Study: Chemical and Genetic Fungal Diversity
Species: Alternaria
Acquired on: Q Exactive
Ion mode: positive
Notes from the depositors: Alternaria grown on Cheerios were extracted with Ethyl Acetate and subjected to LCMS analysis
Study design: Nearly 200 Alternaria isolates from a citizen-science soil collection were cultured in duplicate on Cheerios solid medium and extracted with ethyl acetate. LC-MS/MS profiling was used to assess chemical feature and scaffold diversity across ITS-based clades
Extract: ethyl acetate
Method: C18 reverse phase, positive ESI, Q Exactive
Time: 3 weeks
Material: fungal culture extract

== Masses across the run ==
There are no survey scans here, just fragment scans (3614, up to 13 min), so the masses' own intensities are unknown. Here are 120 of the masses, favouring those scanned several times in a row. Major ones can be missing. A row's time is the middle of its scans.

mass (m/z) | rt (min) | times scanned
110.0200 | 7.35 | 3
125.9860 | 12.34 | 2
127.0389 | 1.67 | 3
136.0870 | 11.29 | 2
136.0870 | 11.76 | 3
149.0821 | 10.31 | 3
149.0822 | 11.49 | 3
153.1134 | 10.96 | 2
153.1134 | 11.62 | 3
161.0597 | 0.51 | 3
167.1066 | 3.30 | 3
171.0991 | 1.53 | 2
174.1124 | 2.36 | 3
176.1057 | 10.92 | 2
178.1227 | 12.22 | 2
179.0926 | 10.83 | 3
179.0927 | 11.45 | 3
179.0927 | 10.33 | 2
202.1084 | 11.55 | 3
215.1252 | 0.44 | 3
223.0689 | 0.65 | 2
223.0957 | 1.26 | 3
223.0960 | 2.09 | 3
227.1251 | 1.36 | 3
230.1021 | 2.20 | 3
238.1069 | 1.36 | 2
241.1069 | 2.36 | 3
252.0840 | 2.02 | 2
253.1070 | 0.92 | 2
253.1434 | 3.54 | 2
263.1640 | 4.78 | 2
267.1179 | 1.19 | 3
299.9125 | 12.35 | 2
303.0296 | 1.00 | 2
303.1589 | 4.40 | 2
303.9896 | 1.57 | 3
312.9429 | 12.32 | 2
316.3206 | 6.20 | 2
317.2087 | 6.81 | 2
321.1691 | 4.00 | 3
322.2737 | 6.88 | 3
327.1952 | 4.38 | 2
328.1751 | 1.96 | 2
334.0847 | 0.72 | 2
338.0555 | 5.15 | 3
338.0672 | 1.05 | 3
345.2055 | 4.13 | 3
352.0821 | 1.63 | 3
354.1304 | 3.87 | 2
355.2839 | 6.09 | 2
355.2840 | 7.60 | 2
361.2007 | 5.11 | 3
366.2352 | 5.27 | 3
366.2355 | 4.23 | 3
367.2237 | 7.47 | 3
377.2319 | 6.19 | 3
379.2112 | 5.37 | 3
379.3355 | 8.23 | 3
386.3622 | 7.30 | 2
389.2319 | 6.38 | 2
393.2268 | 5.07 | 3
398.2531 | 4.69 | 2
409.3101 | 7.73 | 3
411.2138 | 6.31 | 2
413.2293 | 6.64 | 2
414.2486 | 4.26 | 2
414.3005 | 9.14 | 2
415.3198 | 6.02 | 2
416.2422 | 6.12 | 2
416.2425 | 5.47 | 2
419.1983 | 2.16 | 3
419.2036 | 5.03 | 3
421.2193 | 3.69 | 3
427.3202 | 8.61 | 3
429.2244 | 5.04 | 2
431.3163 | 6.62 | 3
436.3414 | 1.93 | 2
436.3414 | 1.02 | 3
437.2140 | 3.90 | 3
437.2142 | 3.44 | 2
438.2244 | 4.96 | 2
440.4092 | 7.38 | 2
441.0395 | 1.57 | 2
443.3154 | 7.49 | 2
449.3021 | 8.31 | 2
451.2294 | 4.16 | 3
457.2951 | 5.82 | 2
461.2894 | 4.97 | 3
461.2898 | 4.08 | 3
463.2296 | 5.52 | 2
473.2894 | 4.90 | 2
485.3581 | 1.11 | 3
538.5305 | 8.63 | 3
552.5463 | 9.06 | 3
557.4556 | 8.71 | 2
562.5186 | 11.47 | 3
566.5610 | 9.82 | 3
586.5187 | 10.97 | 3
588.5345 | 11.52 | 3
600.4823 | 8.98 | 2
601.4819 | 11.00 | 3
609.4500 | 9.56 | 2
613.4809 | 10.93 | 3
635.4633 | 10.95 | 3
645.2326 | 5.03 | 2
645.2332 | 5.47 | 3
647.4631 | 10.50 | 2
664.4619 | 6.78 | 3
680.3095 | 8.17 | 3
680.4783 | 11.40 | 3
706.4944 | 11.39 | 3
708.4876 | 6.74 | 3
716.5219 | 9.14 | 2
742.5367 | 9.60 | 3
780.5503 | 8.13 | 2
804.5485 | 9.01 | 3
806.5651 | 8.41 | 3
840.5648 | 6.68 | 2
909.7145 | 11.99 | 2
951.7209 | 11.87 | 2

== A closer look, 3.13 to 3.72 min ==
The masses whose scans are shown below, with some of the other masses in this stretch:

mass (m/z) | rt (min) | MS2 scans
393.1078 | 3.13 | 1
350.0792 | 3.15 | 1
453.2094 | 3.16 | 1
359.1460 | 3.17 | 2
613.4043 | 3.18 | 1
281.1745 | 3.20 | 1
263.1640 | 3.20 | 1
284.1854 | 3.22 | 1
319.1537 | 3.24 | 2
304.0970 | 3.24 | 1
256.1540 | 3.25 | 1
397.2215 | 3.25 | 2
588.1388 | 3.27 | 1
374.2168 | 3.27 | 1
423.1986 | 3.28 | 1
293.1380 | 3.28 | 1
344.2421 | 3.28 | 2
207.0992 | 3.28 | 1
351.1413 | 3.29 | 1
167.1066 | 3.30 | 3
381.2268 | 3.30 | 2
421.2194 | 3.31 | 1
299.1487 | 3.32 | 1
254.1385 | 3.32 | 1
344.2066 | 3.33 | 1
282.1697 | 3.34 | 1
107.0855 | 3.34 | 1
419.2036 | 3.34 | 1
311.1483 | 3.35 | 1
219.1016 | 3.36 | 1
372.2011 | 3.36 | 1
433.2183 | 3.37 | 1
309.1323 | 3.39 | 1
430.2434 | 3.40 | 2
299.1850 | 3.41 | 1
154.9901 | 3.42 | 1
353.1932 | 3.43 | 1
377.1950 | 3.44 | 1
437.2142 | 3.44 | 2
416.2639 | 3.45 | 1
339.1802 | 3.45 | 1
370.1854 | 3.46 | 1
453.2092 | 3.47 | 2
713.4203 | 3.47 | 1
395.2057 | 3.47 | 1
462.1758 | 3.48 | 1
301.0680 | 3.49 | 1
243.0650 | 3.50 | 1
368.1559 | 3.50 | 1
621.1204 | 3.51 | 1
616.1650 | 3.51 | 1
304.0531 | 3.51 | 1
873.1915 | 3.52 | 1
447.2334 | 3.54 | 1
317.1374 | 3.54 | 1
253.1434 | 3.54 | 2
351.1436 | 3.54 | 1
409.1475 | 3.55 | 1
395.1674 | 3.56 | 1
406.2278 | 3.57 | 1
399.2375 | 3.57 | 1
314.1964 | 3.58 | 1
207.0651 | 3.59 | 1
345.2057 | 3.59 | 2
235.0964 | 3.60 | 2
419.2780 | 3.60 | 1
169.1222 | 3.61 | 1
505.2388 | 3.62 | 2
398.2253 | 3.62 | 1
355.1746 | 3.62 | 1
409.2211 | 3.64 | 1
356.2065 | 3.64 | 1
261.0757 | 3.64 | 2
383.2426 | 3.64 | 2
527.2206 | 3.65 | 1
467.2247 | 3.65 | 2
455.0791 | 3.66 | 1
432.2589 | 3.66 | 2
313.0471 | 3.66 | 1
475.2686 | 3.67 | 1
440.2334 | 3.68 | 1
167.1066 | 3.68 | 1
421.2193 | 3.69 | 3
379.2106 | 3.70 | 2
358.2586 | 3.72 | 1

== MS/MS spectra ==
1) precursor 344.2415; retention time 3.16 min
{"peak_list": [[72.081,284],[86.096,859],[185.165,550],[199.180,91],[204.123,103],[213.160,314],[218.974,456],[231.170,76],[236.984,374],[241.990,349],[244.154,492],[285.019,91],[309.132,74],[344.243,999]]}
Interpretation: Ion formula probably C18H34NO5+. This scan alone may not settle the call.

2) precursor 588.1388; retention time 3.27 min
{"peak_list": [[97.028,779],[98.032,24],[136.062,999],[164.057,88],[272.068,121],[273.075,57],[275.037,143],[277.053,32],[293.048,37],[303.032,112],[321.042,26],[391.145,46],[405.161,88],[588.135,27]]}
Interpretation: Fragments with one fitting formula: 164.057 C6H6N5O+, 136.062 C5H6N5+, 97.028 C5H5O2+. Possible markers: 136.062 (protonated adenine).

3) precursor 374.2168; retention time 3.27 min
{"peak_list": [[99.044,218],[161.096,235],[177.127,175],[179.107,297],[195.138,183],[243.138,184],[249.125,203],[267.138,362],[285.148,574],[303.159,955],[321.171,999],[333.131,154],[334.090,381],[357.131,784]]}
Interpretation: Ion formula probably C18H32NO7+. Another ion of the same compound would help confirm this. Confidence 0.58.
Annotated peaks:
303.159 = C18H23O4+
285.148 = C18H21O3+
243.138 = C16H19O2+
195.138 = C12H19O2+ loss of C6H13NO5
179.107 = C11H15O2+ loss of C7H17NO5
177.127 = C12H17O+ loss of C6H15NO6
161.096 = C11H13O+
99.044 = C5H7O2+

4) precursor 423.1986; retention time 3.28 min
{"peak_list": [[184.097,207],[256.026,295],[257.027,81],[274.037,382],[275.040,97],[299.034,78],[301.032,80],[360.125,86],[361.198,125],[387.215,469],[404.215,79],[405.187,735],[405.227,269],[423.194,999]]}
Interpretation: Precursor loses H2O to 405.187.

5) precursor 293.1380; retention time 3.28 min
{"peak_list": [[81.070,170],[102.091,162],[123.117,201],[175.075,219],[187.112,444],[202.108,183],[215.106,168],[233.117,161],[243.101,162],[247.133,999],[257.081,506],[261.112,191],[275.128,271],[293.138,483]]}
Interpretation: Precursor loses H2O to 275.128, CH4O to 261.112, CH2O2 to 247.133, C2H4O2 to 233.117. Fragments with one fitting formula: 123.117 C9H15+, 102.091 C5H12NO+, 81.070 C6H9+.

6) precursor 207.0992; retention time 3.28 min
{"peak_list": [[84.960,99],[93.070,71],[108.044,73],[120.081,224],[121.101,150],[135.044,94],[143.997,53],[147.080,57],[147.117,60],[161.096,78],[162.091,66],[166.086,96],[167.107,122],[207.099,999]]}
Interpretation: Fragments with one fitting formula: 162.091 C10H12NO+, 161.096 C11H13O+, 147.080 C10H11O+, 93.070 C7H9+.

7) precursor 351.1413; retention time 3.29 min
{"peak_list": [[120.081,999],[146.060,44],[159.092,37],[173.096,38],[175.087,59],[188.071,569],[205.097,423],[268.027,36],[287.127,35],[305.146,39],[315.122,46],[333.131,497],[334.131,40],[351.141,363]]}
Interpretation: Probably not a sample metabolite as such: calcium adduct ion, CaC16H27N2O2S+. Confidence 0.51.

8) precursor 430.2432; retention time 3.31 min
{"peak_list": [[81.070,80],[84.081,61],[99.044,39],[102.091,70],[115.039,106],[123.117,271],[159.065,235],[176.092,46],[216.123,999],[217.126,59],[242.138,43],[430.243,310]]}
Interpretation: Likely COC(=O)CCC(=O)OCCN1C(C)(C)CC(OC(=O)CCC(=O)OC)CC1(C)C (C21H35NO8, [M+H]+). Confidence 0.78.
Annotated peaks:
430.243 = C21H36NO8+ (precursor)
242.138 = C12H20NO4+ loss of C9H16O4
216.123 = C10H18NO4+
176.092 = C7H14NO4+
159.065 = C7H11O4+ from *CCOC(=O)CCC(=O)OC
123.117 = C9H15+
115.039 = C5H7O3+ from *C(=O)CCC(=O)OC
102.091 = C5H12NO+
84.081 = C5H10N+ tetrahydropyridinium (piperidine type)
81.070 = C6H9+
Candidates for C21H35NO8 [M+H]+, with the chance of each:
COC(=O)CCC(=O)OCCN1C(C)(C)CC(OC(=O)CCC(=O)OC)CC1(C)C, p=0.78
none of these, p=0.22

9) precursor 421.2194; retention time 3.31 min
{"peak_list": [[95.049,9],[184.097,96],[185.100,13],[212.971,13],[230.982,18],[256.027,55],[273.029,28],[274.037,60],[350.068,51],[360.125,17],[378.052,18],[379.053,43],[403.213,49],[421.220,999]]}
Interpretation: Composition C21H34NaO7+; not identified further. This scan alone may not settle the call.

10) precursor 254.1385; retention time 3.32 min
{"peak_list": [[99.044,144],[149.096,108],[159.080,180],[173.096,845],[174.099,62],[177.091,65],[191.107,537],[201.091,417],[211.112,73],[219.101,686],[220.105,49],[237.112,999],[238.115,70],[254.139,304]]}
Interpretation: Level 3: related to the [M+NH4]+ ion of Ambrosic acid, C=C(C(=O)O)C1CC2(C)C(=O)CCC23OC1CC3C, with -C2H4 (-28.0313 Da). That gives C13H16O4 ([M+NH4]+). The scaffold is a hypothesis.
Annotated peaks:
254.139 = C13H20NO4+ (precursor)
237.112 = C13H17O4+ loss of NH3
219.101 = C13H15O3+ loss of H2O + NH3
201.091 = C13H13O2+ loss of 2 H2O + NH3
191.107 = C12H15O2+ loss of CH5NO2
177.091 = C11H13O2+ loss of C2H7NO2
173.096 = C12H13O+
159.080 = C11H11O+
149.096 = C10H13O+ loss of C3H7NO3
99.044 = C5H7O2+ loss of C8H13NO2

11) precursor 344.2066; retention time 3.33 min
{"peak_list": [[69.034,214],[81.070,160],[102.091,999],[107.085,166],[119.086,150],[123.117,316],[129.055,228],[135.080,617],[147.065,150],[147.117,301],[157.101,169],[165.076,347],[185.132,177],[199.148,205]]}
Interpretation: Ion formula probably C17H30NO6+. Confidence 0.73.
Annotated peaks:
199.148 = C15H19+
185.132 = C14H17+
165.076 = C6H13O5+ loss of C11H17NO
157.101 = C12H13+
147.117 = C11H15+ loss of C6H15NO6
147.065 = C6H11O4+ loss of C11H19NO2
135.080 = C9H11O+
129.055 = C6H9O3+
123.117 = C9H15+
119.086 = C9H11+
107.085 = C8H11+
81.070 = C6H9+
69.034 = C4H5O+

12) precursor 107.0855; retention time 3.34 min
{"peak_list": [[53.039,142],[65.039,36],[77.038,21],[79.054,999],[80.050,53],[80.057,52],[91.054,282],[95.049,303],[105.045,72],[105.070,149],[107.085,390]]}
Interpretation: Ion formula probably C8H11+. Confidence 0.82.
Annotated peaks:
107.085 = C8H11+ (precursor)
91.054 = C7H7+ loss of CH4
79.054 = C6H7+ loss of C2H4
53.039 = C4H5+ loss of C4H6

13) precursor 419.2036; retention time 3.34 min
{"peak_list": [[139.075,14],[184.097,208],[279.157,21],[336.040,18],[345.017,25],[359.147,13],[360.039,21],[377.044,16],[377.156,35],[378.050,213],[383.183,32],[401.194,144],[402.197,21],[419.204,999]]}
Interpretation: Ion C21H32NaO7+, likely [M+Na]+ of C21H32O7; structure open.

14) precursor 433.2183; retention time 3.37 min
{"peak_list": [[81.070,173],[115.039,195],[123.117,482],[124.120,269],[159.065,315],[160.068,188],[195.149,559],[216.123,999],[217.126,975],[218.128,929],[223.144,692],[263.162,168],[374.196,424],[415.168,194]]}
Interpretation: Fragments with one fitting formula: 159.065 C7H11O4+, 123.117 C9H15+, 115.039 C5H7O3+, 81.070 C6H9+.

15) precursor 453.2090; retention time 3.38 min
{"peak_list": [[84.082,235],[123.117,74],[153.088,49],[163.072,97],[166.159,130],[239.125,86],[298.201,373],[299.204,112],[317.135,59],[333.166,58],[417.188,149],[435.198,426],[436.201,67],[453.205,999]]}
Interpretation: Precursor loses H2O to 435.198, 2 H2O to 417.188. Fragments with one fitting formula: 166.159 C11H20N+, 123.117 C9H15+.

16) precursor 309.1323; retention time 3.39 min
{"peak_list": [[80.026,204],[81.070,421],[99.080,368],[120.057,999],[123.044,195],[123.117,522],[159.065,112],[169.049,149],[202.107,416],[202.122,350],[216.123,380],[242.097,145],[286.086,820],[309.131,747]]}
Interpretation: Fragments with one fitting formula: 169.049 C8H9O4+, 159.065 C7H11O4+, 123.117 C9H15+, 123.044 C7H7O2+, 99.080 C6H11O+, 81.070 C6H9+.

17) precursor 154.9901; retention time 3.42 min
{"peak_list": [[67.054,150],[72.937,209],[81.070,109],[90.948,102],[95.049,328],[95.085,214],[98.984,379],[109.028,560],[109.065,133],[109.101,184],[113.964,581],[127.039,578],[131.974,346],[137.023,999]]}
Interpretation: Probably not a sample metabolite as such: iron adduct ion, FeC4H7N2O+. Confidence 0.93.

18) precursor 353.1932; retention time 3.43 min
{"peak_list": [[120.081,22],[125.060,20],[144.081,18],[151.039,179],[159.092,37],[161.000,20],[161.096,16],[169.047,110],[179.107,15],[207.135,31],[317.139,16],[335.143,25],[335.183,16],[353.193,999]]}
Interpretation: Precursor loses C6H10O4 to 207.135. Ranked ion formulas (unconfirmed): C15H25N6O4+ 0.66. The first would be C15H24N6O4 as [M+H]+. Assuming C15H25N6O4+: fragment formulas: 335.183 C15H23N6O3+, 207.135 C9H15N6+, 179.107 C11H15O2+, 161.096 C11H13O+, 159.092 C10H11N2+, 151.039 C8H7O3+, 144.081 C10H10N+, 125.060 C7H9O2+, 120.081 C8H10N+.

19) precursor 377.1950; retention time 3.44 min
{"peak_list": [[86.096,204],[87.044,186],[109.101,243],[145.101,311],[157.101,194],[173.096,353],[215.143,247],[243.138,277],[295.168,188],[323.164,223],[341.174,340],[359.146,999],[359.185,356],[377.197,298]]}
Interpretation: Precursor loses H2O to 359.185, 2 H2O to 341.174, 3 H2O to 323.164, C6H10O5 to 215.143. Fragments with one fitting formula: 157.101 C12H13+, 145.101 C11H13+, 109.101 C8H13+, 87.044 C4H7O2+, 86.096 C5H12N+. Possible markers: 86.096 (leucine or isoleucine immonium).

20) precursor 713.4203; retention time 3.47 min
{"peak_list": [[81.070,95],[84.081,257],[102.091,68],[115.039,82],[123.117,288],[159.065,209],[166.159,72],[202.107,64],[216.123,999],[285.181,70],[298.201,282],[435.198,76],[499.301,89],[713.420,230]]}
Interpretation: Ion formula probably C36H61N2O12+. Confidence 0.67.
Annotated peaks:
713.420 = C36H61N2O12+ (precursor)
499.301 = C25H43N2O8+
435.198 = C18H31N2O10+
298.201 = C16H28NO4+
285.181 = C14H25N2O4+
216.123 = C10H18NO4+
202.107 = C9H16NO4+
166.159 = C11H20N+
159.065 = C7H11O4+
123.117 = C9H15+
115.039 = C5H7O3+
102.091 = C5H12NO+
84.081 = C5H10N+
81.070 = C6H9+

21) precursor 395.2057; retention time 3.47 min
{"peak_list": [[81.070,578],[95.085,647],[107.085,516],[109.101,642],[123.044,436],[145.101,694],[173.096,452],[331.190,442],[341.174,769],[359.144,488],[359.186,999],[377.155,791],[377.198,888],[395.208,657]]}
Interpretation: Ion C21H31O7+, likely [M+H]+ of C21H30O7; structure open. Confidence 0.76.
Annotated peaks:
395.208 = C21H31O7+ (precursor)
359.186 = C21H27O5+ loss of 2 H2O
341.174 = C21H25O4+ loss of 3 H2O
331.190 = C20H27O4+ loss of CH2O2 + H2O
173.096 = C12H13O+
145.101 = C11H13+
123.044 = C7H7O2+
109.101 = C8H13+
107.085 = C8H11+
95.085 = C7H11+
81.070 = C6H9+

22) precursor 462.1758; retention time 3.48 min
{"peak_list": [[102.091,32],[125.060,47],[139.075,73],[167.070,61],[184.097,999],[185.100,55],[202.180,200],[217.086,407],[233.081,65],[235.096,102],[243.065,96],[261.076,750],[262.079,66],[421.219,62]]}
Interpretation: Ion C23H28NO9+, likely [M+H]+ of C23H27NO9; structure open. Confidence 0.81.
Annotated peaks:
261.076 = C14H13O5+
243.065 = C14H11O4+
235.096 = C13H15O4+
233.081 = C13H13O4+
217.086 = C13H13O3+
184.097 = C9H14NO3+
167.070 = C9H11O3+
139.075 = C8H11O2+
125.060 = C7H9O2+

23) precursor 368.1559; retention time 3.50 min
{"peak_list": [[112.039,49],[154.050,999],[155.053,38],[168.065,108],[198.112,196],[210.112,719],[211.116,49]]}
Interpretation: Fragments with one fitting formula: 168.065 C8H10NO3+, 154.050 C7H8NO3+.

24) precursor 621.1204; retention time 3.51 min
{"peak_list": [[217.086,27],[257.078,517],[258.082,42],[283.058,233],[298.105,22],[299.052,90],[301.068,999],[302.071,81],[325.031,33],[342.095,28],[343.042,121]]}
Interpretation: Ion formula probably C29H26NaO14+. Another ion of the same compound would help confirm this. Confidence 0.76.
Annotated peaks:
343.042 = C15H12NaO8+
301.068 = C14H14NaO6+
299.052 = C14H12NaO6+
283.058 = C14H12NaO5+
257.078 = C13H14NaO4+

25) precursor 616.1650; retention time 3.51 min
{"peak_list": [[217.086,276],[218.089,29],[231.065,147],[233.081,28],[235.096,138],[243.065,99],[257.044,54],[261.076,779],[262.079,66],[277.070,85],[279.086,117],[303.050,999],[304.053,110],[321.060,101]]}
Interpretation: Ion C29H30NO14+, likely [M+NH4]+ of C29H26O14; structure open. This scan alone may not settle the call. Confidence 0.79.
Annotated peaks:
321.060 = C15H13O8+
303.050 = C15H11O7+
279.086 = C14H15O6+
277.070 = C14H13O6+
261.076 = C14H13O5+
257.044 = C14H9O5+
243.065 = C14H11O4+
235.096 = C13H15O4+
231.065 = C13H11O4+
217.086 = C13H13O3+

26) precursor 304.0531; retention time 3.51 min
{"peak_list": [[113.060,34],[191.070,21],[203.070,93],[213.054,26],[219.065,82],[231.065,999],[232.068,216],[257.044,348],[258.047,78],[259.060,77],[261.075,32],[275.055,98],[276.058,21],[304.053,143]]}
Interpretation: Ion formula probably C15H11O7+. The selected precursor is its M+1 isotope peak. Confidence 0.61.

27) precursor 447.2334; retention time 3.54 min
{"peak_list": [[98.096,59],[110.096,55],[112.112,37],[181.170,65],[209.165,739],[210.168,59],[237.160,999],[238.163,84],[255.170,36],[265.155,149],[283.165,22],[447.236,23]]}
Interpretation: Ranked ion formulas (unconfirmed): C20H35N2O9+ 0.66. Assuming C20H35N2O9+: fragment formulas: 265.155 C14H21N2O3+, 237.160 C13H21N2O2+, 209.165 C12H21N2O+, 181.170 C11H21N2+, 110.096 C7H12N+, 98.096 C6H12N+.

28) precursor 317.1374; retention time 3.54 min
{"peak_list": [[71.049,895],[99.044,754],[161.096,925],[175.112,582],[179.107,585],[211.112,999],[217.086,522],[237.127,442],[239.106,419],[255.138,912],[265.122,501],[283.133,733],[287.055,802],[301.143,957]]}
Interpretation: Ion formula probably C18H21O5+. This scan alone may not settle the call. Confidence 0.86.
Annotated peaks:
255.138 = C17H19O2+ loss of CH2O3
239.106 = C16H15O2+ loss of C2H6O3
237.127 = C17H17O+ loss of CH4O4
217.086 = C13H13O3+ loss of C5H8O2
211.112 = C15H15O+ loss of C3H6O4
179.107 = C11H15O2+ loss of C7H6O3
175.112 = C12H15O+ loss of C6H6O4
161.096 = C11H13O+ loss of C7H8O4
99.044 = C5H7O2+
71.049 = C4H7O+

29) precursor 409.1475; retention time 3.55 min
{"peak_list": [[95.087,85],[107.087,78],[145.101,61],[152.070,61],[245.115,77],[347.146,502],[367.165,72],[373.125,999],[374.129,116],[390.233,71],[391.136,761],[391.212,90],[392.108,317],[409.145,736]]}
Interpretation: Ion formula probably C18H26NaO9+. This scan alone may not settle the call. Confidence 0.86.
Annotated peaks:
409.145 = C18H26NaO9+ (precursor)
391.136 = C18H24NaO8+ loss of H2O
347.146 = C17H24NaO6+ loss of CH2O3
245.115 = C13H18NaO3+ loss of C5H8O6
145.101 = C11H13+

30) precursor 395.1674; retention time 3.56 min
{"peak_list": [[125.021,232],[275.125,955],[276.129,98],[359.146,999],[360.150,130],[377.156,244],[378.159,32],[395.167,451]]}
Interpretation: Ion C18H28NaO8+, likely [M+Na]+ of C18H28O8; structure open. Confidence 0.82.
Annotated peaks:
395.167 = C18H28NaO8+ (precursor)
377.156 = C18H26NaO7+ loss of H2O
275.125 = C14H20NaO4+ loss of C4H8O4
125.021 = C4H6NaO3+

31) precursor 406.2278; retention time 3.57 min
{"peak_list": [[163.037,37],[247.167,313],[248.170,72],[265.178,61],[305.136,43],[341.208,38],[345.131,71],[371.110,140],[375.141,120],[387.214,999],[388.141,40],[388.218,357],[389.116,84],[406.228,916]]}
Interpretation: Ion formula probably C21H34NaO6+. The selected precursor is its M+1 isotope peak. Confidence 0.56.

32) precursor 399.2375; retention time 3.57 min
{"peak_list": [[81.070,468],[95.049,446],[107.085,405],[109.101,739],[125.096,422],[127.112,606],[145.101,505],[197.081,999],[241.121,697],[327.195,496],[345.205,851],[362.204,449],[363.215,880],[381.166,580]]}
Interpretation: Ion formula probably C21H35O7+. Confidence 0.68.
Annotated peaks:
363.215 = C21H31O5+ loss of 2 H2O
345.205 = C21H29O4+ loss of 3 H2O
327.195 = C21H27O3+
197.081 = C10H13O4+
145.101 = C11H13+
127.112 = C8H15O+
125.096 = C8H13O+
109.101 = C8H13+
107.085 = C8H11+
95.049 = C6H7O+
81.070 = C6H9+

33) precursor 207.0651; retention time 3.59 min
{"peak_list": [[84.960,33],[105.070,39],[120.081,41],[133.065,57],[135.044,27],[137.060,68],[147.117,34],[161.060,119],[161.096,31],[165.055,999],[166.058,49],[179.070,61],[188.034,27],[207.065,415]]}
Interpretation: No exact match. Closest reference: 3-(2-hydroxyphenyl)propanoate, O=C(O)CCc1ccccc1O ([M+H-H2O]+ 149.0597), shifted by +58.0055 (+C2H2O2). That gives C11H11O4+. The scaffold is a hypothesis.
Annotated peaks:
207.065 = C11H11O4+ (precursor)
179.070 = C10H11O3+ loss of CO
165.055 = C9H9O3+ loss of C2H2O
161.060 = C10H9O2+ loss of CH2O2
137.060 = C8H9O2+ loss of C3H2O2

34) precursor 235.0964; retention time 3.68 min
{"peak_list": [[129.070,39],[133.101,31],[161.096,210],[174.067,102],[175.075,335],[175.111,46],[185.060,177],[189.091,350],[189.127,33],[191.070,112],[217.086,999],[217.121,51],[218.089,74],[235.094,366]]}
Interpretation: Ion C13H15O4+, likely [M+H]+ of C13H14O4; structure open. Confidence 0.83.
Annotated peaks:
235.094 = C13H15O4+ (precursor)
217.086 = C13H13O3+ loss of H2O
191.070 = C11H11O3+ loss of C2H4O
189.091 = C12H13O2+ loss of CH2O2
185.060 = C12H9O2+
175.075 = C11H11O2+ loss of C2H4O2
174.067 = C11H10O2+•
161.096 = C11H13O+ loss of C2H2O3

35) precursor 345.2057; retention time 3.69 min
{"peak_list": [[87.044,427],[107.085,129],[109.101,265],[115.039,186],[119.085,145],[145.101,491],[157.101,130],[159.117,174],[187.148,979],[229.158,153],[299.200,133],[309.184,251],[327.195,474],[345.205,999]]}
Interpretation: Composition C21H29O4+; not identified further. Confidence 1.00.
Annotated peaks:
345.205 = C21H29O4+ (precursor)
327.195 = C21H27O3+ loss of H2O
309.184 = C21H25O2+ loss of 2 H2O
299.200 = C20H27O2+ loss of CH2O2
229.158 = C16H21O+ loss of C5H8O3
187.148 = C14H19+ loss of C7H10O4
159.117 = C12H15+ loss of C9H14O4
157.101 = C12H13+ loss of C9H16O4
145.101 = C11H13+
119.085 = C9H11+
115.039 = C5H7O3+
109.101 = C8H13+
107.085 = C8H11+
87.044 = C4H7O2+

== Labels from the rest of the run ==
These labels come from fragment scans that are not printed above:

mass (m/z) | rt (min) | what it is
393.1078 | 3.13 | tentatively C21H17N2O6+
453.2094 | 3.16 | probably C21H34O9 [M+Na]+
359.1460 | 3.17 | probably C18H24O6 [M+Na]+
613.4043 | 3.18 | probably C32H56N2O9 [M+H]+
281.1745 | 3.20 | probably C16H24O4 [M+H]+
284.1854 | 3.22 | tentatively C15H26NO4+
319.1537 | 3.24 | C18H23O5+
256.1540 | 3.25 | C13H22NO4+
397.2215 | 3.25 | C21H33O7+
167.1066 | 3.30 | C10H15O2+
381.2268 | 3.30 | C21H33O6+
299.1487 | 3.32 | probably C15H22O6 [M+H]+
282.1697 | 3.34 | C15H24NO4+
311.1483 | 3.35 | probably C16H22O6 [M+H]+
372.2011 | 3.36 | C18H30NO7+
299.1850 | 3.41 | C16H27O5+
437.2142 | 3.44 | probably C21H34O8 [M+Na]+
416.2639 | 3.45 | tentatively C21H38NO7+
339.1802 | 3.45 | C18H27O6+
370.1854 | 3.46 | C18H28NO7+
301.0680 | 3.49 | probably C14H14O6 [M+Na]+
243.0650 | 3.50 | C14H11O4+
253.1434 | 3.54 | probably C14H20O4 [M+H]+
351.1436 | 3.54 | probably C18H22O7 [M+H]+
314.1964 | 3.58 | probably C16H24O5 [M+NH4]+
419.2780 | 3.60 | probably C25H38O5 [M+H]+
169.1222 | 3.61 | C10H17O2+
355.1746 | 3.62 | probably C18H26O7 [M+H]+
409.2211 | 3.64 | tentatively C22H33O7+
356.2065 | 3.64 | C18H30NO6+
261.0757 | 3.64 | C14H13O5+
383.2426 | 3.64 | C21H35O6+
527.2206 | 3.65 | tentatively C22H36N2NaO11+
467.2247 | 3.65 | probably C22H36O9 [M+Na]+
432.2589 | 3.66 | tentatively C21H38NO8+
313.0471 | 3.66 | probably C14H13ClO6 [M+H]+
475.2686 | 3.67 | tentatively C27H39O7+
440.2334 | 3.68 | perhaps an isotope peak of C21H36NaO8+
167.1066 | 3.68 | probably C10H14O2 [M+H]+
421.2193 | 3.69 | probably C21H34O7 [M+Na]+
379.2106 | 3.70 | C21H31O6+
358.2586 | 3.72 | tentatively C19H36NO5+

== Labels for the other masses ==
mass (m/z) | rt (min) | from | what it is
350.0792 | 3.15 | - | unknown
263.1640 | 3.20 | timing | probably [M+H-H2O]+ of the molecule that gives 281.1745 (C16H24O4)
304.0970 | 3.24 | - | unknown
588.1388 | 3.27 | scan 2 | unknown
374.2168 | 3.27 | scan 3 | tentatively C18H32NO7+
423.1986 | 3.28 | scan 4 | unknown
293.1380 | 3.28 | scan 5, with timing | probably [M+H-H2O]+ of the molecule that gives 311.1483 (C16H22O6)
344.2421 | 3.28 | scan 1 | tentatively C18H34NO5+
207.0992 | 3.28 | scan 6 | unknown
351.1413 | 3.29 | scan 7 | probably a calcium adduct ion
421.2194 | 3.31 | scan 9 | probably C21H34NaO7+
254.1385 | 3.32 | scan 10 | probably C13H16O4 [M+NH4]+
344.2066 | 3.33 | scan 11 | tentatively C17H30NO6+
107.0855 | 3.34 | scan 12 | tentatively C8H11+
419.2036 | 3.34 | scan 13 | probably C21H32O7 [M+Na]+
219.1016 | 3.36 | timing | probably [M+H-H2O]+ of the molecule that gives 254.1385 (C13H16O4)
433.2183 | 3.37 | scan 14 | unknown
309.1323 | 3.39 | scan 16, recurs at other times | unknown (perhaps background, or a peak's tail)
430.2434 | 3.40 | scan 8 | likely COC(=O)CCC(=O)OCCN1C(C)(C)CC(OC(=O)CCC(=O)OC)CC1(C)C, C21H35NO8 [M+H]+, usually a lab contaminant
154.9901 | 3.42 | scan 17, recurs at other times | probably an iron adduct ion (perhaps background, or a peak's tail)
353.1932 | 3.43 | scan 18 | unknown
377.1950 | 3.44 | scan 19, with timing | probably [M+H-H2O]+ of the molecule that gives 395.2057 (C21H30O7)
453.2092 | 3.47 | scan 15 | unknown
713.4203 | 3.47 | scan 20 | tentatively C36H61N2O12+
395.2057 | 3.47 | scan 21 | probably C21H30O7 [M+H]+
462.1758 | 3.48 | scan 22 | probably C23H27NO9 [M+H]+
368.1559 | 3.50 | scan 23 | unknown
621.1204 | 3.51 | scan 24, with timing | probably [M+Na]+ of the molecule that gives 616.1650 (C29H26O14)
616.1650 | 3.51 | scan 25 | probably C29H26O14 [M+NH4]+
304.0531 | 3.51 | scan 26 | perhaps an isotope peak of C15H11O7+
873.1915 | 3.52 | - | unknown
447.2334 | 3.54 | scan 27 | unknown
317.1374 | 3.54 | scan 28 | tentatively C18H21O5+
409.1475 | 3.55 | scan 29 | tentatively C18H26NaO9+
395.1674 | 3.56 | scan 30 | probably C18H28O8 [M+Na]+
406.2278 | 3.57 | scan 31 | perhaps an isotope peak of C21H34NaO6+
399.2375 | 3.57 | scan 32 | tentatively C21H35O7+
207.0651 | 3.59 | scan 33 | C11H11O4+
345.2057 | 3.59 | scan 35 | C21H29O4+
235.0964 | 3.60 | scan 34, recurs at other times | probably C13H14O4 [M+H]+ (perhaps background, or a peak's tail)
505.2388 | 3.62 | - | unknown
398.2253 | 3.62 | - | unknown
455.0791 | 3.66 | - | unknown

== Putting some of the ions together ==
- At 3.20 min, 2 masses probably come from one molecule, C16H24O4: 281.1745 [M+H]+ and 263.1640 [M+H-H2O]+.
- At 3.32 min, 2 masses probably come from one molecule, C13H16O4: 254.1385 [M+NH4]+ and 219.1016 [M+H-H2O]+.
- At 3.35 min, 2 masses probably come from one molecule, C16H22O6: 311.1483 [M+H]+ and 293.1380 [M+H-H2O]+.
- At 3.47 min, 2 masses probably come from one molecule, C21H30O7: 395.2057 [M+H]+ and 377.1950 [M+H-H2O]+.
- At 3.51 min, 2 masses probably come from one molecule, C29H26O14: 616.1650 [M+NH4]+ and 621.1204 [M+Na]+.